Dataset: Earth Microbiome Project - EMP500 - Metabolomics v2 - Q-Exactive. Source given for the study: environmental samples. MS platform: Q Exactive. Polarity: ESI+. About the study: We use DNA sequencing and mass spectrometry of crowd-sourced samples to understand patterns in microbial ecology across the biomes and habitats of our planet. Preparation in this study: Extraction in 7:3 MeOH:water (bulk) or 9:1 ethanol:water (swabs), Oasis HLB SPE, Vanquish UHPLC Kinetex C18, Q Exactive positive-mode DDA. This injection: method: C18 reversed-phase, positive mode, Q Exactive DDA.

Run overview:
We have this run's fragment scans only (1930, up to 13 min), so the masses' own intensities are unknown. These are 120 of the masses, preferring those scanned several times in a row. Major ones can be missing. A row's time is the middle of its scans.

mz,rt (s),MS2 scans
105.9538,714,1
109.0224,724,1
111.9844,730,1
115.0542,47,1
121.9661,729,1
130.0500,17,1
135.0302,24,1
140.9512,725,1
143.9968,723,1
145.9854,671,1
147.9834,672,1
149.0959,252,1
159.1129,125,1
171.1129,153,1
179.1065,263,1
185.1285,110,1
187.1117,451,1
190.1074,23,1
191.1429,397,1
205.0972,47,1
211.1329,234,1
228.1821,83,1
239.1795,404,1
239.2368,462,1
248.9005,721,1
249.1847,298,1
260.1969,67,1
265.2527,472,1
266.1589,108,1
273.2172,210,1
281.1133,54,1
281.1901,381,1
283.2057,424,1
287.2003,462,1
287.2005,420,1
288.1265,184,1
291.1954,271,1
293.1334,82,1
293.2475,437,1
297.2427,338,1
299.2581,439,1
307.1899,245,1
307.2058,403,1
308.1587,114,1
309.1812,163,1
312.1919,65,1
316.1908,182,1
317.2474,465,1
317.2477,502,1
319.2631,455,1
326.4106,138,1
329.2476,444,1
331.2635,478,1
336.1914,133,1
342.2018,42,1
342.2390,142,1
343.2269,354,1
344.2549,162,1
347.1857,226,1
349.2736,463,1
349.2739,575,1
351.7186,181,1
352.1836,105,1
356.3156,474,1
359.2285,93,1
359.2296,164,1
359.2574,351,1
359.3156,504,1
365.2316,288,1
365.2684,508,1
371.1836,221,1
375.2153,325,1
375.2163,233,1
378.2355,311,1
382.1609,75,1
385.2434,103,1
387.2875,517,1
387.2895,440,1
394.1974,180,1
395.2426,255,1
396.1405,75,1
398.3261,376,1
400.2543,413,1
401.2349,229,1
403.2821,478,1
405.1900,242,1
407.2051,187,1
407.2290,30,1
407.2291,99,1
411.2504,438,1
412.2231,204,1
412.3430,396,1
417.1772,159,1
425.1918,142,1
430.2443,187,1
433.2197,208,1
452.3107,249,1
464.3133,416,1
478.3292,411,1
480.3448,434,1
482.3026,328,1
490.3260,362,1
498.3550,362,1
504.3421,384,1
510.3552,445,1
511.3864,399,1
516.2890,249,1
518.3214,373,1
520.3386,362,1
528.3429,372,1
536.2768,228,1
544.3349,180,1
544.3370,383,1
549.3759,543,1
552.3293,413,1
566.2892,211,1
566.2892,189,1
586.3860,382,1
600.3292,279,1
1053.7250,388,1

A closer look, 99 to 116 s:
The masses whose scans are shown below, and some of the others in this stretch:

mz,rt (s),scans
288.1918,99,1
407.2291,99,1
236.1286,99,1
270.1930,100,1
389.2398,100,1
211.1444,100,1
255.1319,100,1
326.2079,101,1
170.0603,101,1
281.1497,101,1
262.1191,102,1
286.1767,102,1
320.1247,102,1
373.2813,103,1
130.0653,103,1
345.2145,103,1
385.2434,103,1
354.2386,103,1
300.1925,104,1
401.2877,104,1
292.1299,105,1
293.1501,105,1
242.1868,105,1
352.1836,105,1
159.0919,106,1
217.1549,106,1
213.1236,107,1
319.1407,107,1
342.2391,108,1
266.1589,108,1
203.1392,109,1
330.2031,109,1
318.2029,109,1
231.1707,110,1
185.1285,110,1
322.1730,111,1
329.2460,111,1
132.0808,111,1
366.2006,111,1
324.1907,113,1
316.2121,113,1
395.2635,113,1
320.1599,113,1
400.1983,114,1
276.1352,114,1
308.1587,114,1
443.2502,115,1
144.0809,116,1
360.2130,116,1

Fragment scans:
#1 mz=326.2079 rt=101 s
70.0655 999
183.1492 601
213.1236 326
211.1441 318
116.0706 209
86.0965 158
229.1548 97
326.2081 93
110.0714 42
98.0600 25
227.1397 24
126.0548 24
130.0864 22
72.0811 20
Fragments: 213.1236 C10H17N2O3+, 211.1441 C11H19N2O2+, 183.1492 C10H19N2O+, 116.0706 C5H10NO2+, 86.0965 C5H12N+, 70.0655 C4H8N+. Tentatively Ile-Pro-Pro, CCC(C)C(N)C(=O)N1CCCC1C(=O)N1CCCC1C(=O)O or a related isomer (C16H27N3O4, [M+H]+).

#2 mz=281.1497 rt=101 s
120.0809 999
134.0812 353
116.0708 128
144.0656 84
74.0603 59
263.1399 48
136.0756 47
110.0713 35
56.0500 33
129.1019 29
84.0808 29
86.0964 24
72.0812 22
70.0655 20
Assigned product ions: 134.0812 C5H12NO3+, 120.0809 C8H10N+, 116.0708 C5H10NO2+. Ion C14H21N2O4+, likely [M+H]+ of C14H20N2O4; structure open. Likely class: Carboxylic acids and derivatives.
Chance of each structure for C14H20N2O4 [M+H]+:
- COC(=O)C(NC(=O)C(N)Cc1ccccc1)C(C)O (in silico) (0.21)
- not listed (0.79)

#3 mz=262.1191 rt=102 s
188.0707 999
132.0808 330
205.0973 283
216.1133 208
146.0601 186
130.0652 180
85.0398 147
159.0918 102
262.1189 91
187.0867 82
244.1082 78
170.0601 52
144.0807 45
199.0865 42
Mass differences fit CH2O2 to 216.1133. Fragments: 188.0707 C11H10NO2+, 132.0808 C9H10N+. Tentatively Glycyl-tryptophan, NCC(=O)NC(Cc1c[nH]c2ccccc12)C(=O)O or a related isomer (C13H15N3O3, [M+H]+). Likely class: Carboxylic acids and derivatives.

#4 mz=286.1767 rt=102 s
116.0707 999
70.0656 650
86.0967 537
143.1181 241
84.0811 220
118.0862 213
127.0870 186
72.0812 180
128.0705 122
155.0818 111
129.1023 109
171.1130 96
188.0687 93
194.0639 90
Fragment formulas: 143.1181 C7H15N2O+, 116.0707 C5H10NO2+, 86.0967 C5H12N+, 70.0656 C4H8N+. Ion C13H24N3O4+, likely [M+H]+ of C13H23N3O4; structure open.
Chance of each structure for C13H23N3O4 [M+H]+:
- Gly-Pro-Ile, CCC(C)C(NC(=O)C1CCCN1C(=O)CN)C(=O)O (0.14)
- Gly-Pro-Leu, CC(C)CC(NC(=O)C1CCCN1C(=O)CN)C(=O)O (0.10)
- not listed (0.76)

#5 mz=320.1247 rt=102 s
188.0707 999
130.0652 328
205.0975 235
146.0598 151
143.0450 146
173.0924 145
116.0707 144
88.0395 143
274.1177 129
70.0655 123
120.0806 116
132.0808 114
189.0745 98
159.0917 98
Fragment formulas: 188.0707 C11H10NO2+, 130.0652 C9H8N+. Tentatively aspartyltryptophan, NC(CC(=O)O)C(=O)NC(Cc1c[nH]c2ccccc12)C(=O)O or a related isomer (C15H17N3O5, [M+H]+). Likely class: Carboxylic acids and derivatives.

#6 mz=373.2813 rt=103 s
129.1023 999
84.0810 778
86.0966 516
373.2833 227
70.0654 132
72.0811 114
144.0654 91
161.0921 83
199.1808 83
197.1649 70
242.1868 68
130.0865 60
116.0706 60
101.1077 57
Peaks explained: 144.0654 C6H10NO3+, 129.1023 C6H13N2O+, 86.0966 C5H12N+, 84.0810 C5H10N+, 72.0811 C4H10N+, 70.0654 C4H8N+. Tentatively Lys-Ile-Leu, CCC(C)C(NC(=O)C(N)CCCCN)C(=O)NC(CC(C)C)C(=O)O or a related isomer (C18H36N4O4, [M+H]+).

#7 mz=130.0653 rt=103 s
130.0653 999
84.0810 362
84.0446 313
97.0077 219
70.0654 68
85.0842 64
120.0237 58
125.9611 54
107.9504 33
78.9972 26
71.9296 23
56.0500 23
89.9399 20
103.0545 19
Best ion formula, uncertain: C9H8N+. This scan alone may not settle the call.

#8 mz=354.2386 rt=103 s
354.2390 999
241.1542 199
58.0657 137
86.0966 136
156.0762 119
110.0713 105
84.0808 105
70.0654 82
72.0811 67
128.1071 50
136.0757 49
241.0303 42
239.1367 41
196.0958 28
Assigned ions: 241.1542 C12H21N2O3+, 156.0762 C6H10N3O2+, 110.0713 C5H8N3+, 86.0966 C5H12N+, 84.0808 C5H10N+, 58.0657 C3H8N+. Ion formula C18H32N3O4+; adduct and structure open.

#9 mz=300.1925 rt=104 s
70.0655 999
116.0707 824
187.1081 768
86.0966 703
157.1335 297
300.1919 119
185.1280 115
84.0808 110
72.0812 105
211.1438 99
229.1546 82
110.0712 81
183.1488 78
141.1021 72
Assigned ions: 116.0707 C5H10NO2+, 70.0655 C4H8N+. Ion C14H26N3O4+, likely [M+H]+ of C14H25N3O4; structure open.
Chance of each structure for C14H25N3O4 [M+H]+:
- Ile-Pro-Ala, CCC(C)C(N)C(=O)N1CCCC1C(=O)NC(C)C(=O)O (0.16)
- Leu-Pro-Ala, CC(C)CC(N)C(=O)N1CCCC1C(=O)NC(C)C(=O)O (0.11)
- not listed (0.73)

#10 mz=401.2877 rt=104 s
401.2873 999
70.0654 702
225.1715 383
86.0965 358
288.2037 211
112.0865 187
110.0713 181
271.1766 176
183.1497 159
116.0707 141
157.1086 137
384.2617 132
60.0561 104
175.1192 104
Mass differences fit NH3 to 384.2617. Tentatively Arg-Ile-Ile, CCC(C)C(NC(=O)C(NC(=O)C(N)CCCN=C(N)N)C(C)CC)C(=O)O or a related isomer (C18H36N6O4, [M+H]+). Likely class: Polypeptides.
Chance of each structure for C18H36N6O4 [M+H]+:
- Arg-Ile-Ile, CCC(C)C(NC(=O)C(NC(=O)C(N)CCCN=C(N)N)C(C)CC)C(=O)O (0.07)
- Arg-Leu-Leu, CC(C)CC(NC(=O)C(CC(C)C)NC(=O)C(N)CCCN=C(N)N)C(=O)O (0.05)
- Arg-Leu-Ile, CCC(C)C(NC(=O)C(CC(C)C)NC(=O)C(N)CCCN=C(N)N)C(=O)O (0.04)
- not listed (0.84)

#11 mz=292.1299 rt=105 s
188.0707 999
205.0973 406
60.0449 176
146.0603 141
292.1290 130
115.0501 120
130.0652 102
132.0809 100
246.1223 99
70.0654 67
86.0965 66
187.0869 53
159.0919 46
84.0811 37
Assigned product ions: 205.0973 C11H13N2O2+, 188.0707 C11H10NO2+. Likely NC(CO)C(=O)NC(Cc1c[nH]c2ccccc12)C(=O)O or a close isomer (C14H17N3O4, [M+H]+). Likely class: Carboxylic acids and derivatives.

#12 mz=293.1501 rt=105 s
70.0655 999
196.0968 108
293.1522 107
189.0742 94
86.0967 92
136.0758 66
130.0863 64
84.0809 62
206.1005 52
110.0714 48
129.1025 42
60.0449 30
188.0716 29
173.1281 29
Best ion formula, uncertain: C15H21N2O4+. This scan alone may not settle the call.

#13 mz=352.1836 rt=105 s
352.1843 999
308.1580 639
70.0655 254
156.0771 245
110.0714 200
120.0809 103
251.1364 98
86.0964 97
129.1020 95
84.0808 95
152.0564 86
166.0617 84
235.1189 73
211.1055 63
Assigned ions: 308.1580 C13H23N3NaO4+, 156.0771 C6H10N3O2+, 70.0655 C4H8N+. Best ion formula, uncertain: C15H27N3NaO5+.

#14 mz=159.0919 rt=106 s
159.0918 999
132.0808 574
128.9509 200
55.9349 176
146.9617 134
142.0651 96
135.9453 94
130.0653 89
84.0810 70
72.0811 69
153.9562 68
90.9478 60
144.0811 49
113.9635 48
Mass differences fit NH3 to 142.0651, HCN to 132.0808. Ion formula C10H11N2+; adduct and structure open.

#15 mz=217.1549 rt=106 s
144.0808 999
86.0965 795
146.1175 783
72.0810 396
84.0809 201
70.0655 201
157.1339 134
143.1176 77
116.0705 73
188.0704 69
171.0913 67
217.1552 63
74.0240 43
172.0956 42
Mass differences fit C2H4O2 to 157.1339. Ion C10H21N2O3+, likely [M+H]+ of C10H20N2O3; structure open. Likely class: Carboxylic acids and derivatives.

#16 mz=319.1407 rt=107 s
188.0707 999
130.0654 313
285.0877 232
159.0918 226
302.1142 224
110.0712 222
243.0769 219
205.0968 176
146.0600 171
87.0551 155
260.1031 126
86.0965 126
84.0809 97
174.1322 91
Mass differences fit NH3 to 302.1142. Peaks explained: 188.0707 C11H10NO2+, 130.0654 C9H8N+. Likely Asn-Trp, NC(=O)CC(N)C(=O)NC(Cc1c[nH]c2ccccc12)C(=O)O or a close isomer (C15H18N4O4, [M+H]+). Likely class: Carboxylic acids and derivatives.

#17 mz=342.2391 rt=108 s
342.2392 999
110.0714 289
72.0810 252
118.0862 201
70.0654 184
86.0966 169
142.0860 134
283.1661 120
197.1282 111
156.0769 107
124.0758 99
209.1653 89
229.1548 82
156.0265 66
Mass differences fit C3H9N to 283.1661. Best ion formula, uncertain: C17H32N3O4+. This scan alone may not settle the call.

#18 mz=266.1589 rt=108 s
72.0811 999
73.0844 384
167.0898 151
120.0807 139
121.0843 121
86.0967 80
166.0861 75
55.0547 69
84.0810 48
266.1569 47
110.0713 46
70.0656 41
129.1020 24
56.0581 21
Tentatively Valylphenylalanine, CC(C)C(N)C(=O)NC(Cc1ccccc1)C(=O)O or a related isomer (C14H20N2O3, [M+H]+). What was isolated is the M+1 isotope of that ion.

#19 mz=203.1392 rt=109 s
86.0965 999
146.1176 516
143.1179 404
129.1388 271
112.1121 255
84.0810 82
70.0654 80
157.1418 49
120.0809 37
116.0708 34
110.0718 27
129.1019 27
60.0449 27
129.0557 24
Mass differences fit C2H4O2 to 143.1179, C2H2O3 to 129.1388. Fragments: 146.1176 C7H16NO2+, 143.1179 C7H15N2O+, 129.1388 C7H17N2+, 86.0965 C5H12N+. Tentatively methyl (2S)-2-[(2-aminoacetyl)amino]-4-methylpentanoate, COC(=O)C(CC(C)C)NC(=O)CN or a related isomer (C9H18N2O3, [M+H]+). Likely class: Carboxylic acids and derivatives.

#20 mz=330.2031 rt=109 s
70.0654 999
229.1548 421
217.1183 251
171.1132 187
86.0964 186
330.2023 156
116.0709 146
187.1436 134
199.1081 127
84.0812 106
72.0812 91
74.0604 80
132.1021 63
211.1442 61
Assigned product ions: 229.1548 C11H21N2O3+, 70.0654 C4H8N+. Ion C15H28N3O5+, likely [M+H]+ of C15H27N3O5; structure open. Likely class: Carboxylic acids and derivatives.
Chance of each structure for C15H27N3O5 [M+H]+:
- Thr-Pro-Ile, CCC(C)C(NC(=O)C1CCCN1C(=O)C(N)C(C)O)C(=O)O (0.27)
- Thr-Pro-Leu, CC(C)CC(NC(=O)C1CCCN1C(=O)C(N)C(C)O)C(=O)O (0.15)
- not listed (0.58)

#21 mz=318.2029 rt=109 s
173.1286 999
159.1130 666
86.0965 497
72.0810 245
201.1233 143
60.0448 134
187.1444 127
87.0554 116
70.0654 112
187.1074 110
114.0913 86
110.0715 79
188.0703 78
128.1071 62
Fragment formulas: 201.1233 C9H17N2O3+, 173.1286 C8H17N2O2+, 159.1130 C7H15N2O2+, 86.0965 C5H12N+, 72.0810 C4H10N+, 60.0448 C2H6NO+. Ion C14H28N3O5+, likely [M+H]+ of C14H27N3O5; structure open. Likely class: Carboxylic acids and derivatives.
Chance of each structure for C14H27N3O5 [M+H]+:
- Ser-Val-Ile, CCC(C)C(NC(=O)C(NC(=O)C(N)CO)C(C)C)C(=O)O (0.20)
- Ser-Val-Leu, CC(C)CC(NC(=O)C(NC(=O)C(N)CO)C(C)C)C(=O)O (0.15)
- Ser-Leu-Val, CC(C)CC(NC(=O)C(N)CO)C(=O)NC(C(=O)O)C(C)C (0.07)
- not listed (0.58)

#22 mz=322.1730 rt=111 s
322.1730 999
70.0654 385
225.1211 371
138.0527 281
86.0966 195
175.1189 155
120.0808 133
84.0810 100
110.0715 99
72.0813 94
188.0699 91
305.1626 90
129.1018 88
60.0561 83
Assigned ions: 225.1211 C9H18N2NaO3+, 138.0527 C5H9NNaO2+, 86.0966 C5H12N+, 70.0654 C4H8N+. Ion C14H25N3NaO4+, likely [M+Na]+ of C14H25N3O4; structure open.
Chance of each structure for C14H25N3O4 [M+Na]+:
- Leu-Ala-Pro, CC(C)CC(N)C(=O)NC(C)C(=O)N1CCCC1C(=O)O (0.15)
- Ile-Ala-Pro, CCC(C)C(N)C(=O)NC(C)C(=O)N1CCCC1C(=O)O (0.15)
- not listed (0.70)

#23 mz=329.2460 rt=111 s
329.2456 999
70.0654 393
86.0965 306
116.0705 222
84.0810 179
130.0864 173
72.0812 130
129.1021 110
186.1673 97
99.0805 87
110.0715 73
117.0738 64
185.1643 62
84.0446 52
Small ions: 116.0705 C5H10NO2+, 86.0965 C5H12N+, 84.0810 C5H10N+, 72.0812 C4H10N+, 70.0654 C4H8N+. Often a marker: 86.0965 (leucine or isoleucine immonium), 84.0810 (lysine or pipecolate immonium), 70.0654 (proline immonium); isomers are possible. No confident formula. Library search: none.

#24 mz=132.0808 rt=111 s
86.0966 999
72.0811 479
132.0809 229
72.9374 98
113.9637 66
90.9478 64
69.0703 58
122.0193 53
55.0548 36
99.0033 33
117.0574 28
Ion formula C9H10N+; adduct and structure open. Much of the strong signal is not assigned to this ion.

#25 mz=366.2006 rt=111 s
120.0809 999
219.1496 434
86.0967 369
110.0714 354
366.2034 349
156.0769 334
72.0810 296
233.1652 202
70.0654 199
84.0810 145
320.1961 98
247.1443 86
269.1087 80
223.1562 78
Peaks explained: 219.1496 C13H19N2O+, 120.0809 C8H10N+, 110.0714 C5H8N3+, 86.0967 C5H12N+. Tentatively Ser-Leu-Phe, CC(C)CC(NC(=O)C(N)CO)C(=O)NC(Cc1ccccc1)C(=O)O or a related isomer (C18H27N3O5, [M+H]+).

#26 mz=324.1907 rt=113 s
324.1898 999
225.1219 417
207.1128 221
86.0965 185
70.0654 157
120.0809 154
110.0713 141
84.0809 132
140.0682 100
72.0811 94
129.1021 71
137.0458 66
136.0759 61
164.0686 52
Fragment formulas: 225.1219 C9H18N2NaO3+, 207.1128 C11H15N2O2+, 86.0965 C5H12N+, 70.0654 C4H8N+. Best ion formula, uncertain: C14H27N3NaO4+.

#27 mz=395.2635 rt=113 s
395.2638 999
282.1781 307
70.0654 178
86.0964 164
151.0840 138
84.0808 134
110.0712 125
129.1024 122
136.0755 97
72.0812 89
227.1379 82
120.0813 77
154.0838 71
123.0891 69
Best ion formula, uncertain: C18H36N4NaO4+. Another ion of the same compound would help confirm this.

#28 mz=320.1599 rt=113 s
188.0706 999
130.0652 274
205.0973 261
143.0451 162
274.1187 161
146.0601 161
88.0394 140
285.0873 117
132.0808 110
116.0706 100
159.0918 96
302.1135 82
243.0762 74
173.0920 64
Mass differences fit C2H6O to 274.1187. Fragments: 188.0706 C11H10NO2+, 130.0652 C9H8N+. Best ion formula, uncertain: C16H22N3O4+.
Chance of each structure for C16H21N3O4 [M+H]+:
- Pro-Gly-Phe, O=C(CNC(=O)C1CCCN1)NC(Cc1ccccc1)C(=O)O (0.13)
- not listed (0.87)

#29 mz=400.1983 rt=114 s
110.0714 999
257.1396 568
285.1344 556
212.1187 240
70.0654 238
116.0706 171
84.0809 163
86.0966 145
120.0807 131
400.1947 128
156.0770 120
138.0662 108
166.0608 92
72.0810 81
Tentatively NC(Cc1cnc[nH]1)C(=O)NC(Cc1ccccc1)C(=O)N1CCCC1C(=O)O or a related isomer (C20H25N5O4, [M+H]+).
Chance of each structure for C20H25N5O4 [M+H]+:
- NC(Cc1cnc[nH]1)C(=O)NC(Cc1ccccc1)C(=O)N1CCCC1C(=O)O (0.41)
- not listed (0.59)

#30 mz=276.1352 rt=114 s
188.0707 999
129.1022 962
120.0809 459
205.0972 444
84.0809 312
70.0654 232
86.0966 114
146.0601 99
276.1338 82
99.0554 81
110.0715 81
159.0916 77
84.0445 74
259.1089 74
Best ion formula, uncertain: C14H18N3O3+. This scan alone may not settle the call.
Chance of each structure for C14H17N3O3 [M+H]+:
- Alanyl-tryptophan, CC(N)C(=O)NC(Cc1c[nH]c2ccccc12)C(=O)O (0.35)
- CC(N)C(=O)NC(Cc1cc2ccccc2[nH]1)C(=O)O (0.03)
- not listed (0.62)

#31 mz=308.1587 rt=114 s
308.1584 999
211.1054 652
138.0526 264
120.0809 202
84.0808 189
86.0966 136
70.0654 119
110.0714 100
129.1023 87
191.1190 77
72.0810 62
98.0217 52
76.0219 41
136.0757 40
Fragment formulas: 211.1054 C8H16N2NaO3+, 138.0526 C5H9NNaO2+. Ion C13H23N3NaO4+, likely [M+Na]+ of C13H23N3O4; structure open.

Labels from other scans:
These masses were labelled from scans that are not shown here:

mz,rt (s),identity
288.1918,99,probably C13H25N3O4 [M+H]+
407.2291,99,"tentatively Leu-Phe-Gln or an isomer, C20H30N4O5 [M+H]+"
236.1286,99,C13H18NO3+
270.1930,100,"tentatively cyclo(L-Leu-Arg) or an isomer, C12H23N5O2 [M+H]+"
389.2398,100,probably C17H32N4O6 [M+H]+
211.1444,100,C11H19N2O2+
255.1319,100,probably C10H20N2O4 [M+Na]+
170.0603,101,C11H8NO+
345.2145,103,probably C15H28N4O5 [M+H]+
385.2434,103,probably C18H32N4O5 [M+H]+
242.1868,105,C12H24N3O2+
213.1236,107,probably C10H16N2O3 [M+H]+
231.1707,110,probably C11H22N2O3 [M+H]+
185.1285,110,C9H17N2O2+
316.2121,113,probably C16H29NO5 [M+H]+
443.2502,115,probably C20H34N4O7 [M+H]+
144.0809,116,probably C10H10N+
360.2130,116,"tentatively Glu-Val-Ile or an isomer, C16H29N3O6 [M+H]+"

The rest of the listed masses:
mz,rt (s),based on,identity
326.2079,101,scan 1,"tentatively Ile-Pro-Pro or an isomer, C16H27N3O4 [M+H]+"
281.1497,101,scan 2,probably C14H20N2O4 [M+H]+
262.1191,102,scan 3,"tentatively Glycyl-tryptophan or an isomer, C13H15N3O3 [M+H]+"
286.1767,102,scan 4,probably C13H23N3O4 [M+H]+
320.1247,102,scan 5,"tentatively aspartyltryptophan or an isomer, C15H17N3O5 [M+H]+"
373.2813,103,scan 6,"tentatively Lys-Ile-Leu or an isomer, C18H36N4O4 [M+H]+"
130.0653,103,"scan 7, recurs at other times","tentatively C9H8N+ (perhaps background, or a peak's tail)"
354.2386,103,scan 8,C18H32N3O4+
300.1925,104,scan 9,probably C14H25N3O4 [M+H]+
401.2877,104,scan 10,"tentatively Arg-Ile-Ile or an isomer, C18H36N6O4 [M+H]+"
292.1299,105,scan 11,"likely NC(CO)C(=O)NC(Cc1c[nH]c2ccccc12)C(=O)O or an isomer, C14H17N3O4 [M+H]+"
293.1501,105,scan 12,tentatively C15H21N2O4+
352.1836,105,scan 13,tentatively C15H27N3NaO5+
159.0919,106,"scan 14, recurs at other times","probably C10H11N2+ (perhaps background, or a peak's tail)"
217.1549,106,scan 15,probably C10H20N2O3 [M+H]+
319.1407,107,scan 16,"likely Asn-Trp or an isomer, C15H18N4O4 [M+H]+"
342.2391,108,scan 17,tentatively C17H32N3O4+
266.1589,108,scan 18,perhaps an isotope peak of C14H21N2O3+
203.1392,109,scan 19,"tentatively methyl (2S)-2-[(2-aminoacetyl)amino]-4-methylpentanoate or an isomer, C9H18N2O3 [M+H]+"
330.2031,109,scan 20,probably C15H27N3O5 [M+H]+
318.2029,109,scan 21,probably C14H27N3O5 [M+H]+
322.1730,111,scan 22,probably C14H25N3O4 [M+Na]+
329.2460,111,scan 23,no label
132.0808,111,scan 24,probably C9H10N+ (the spectrum may be mixed)
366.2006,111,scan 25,"tentatively Ser-Leu-Phe or an isomer, C18H27N3O5 [M+H]+"
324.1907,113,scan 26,tentatively C14H27N3NaO4+
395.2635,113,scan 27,tentatively C18H36N4NaO4+
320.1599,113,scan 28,tentatively C16H22N3O4+
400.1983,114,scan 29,"tentatively NC(Cc1cnc[nH]1)C(=O)NC(Cc1ccccc1)C(=O)N1CCCC1C(=O)O or an isomer, C20H25N5O4 [M+H]+"
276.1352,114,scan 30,tentatively C14H18N3O3+
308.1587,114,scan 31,probably C13H23N3O4 [M+Na]+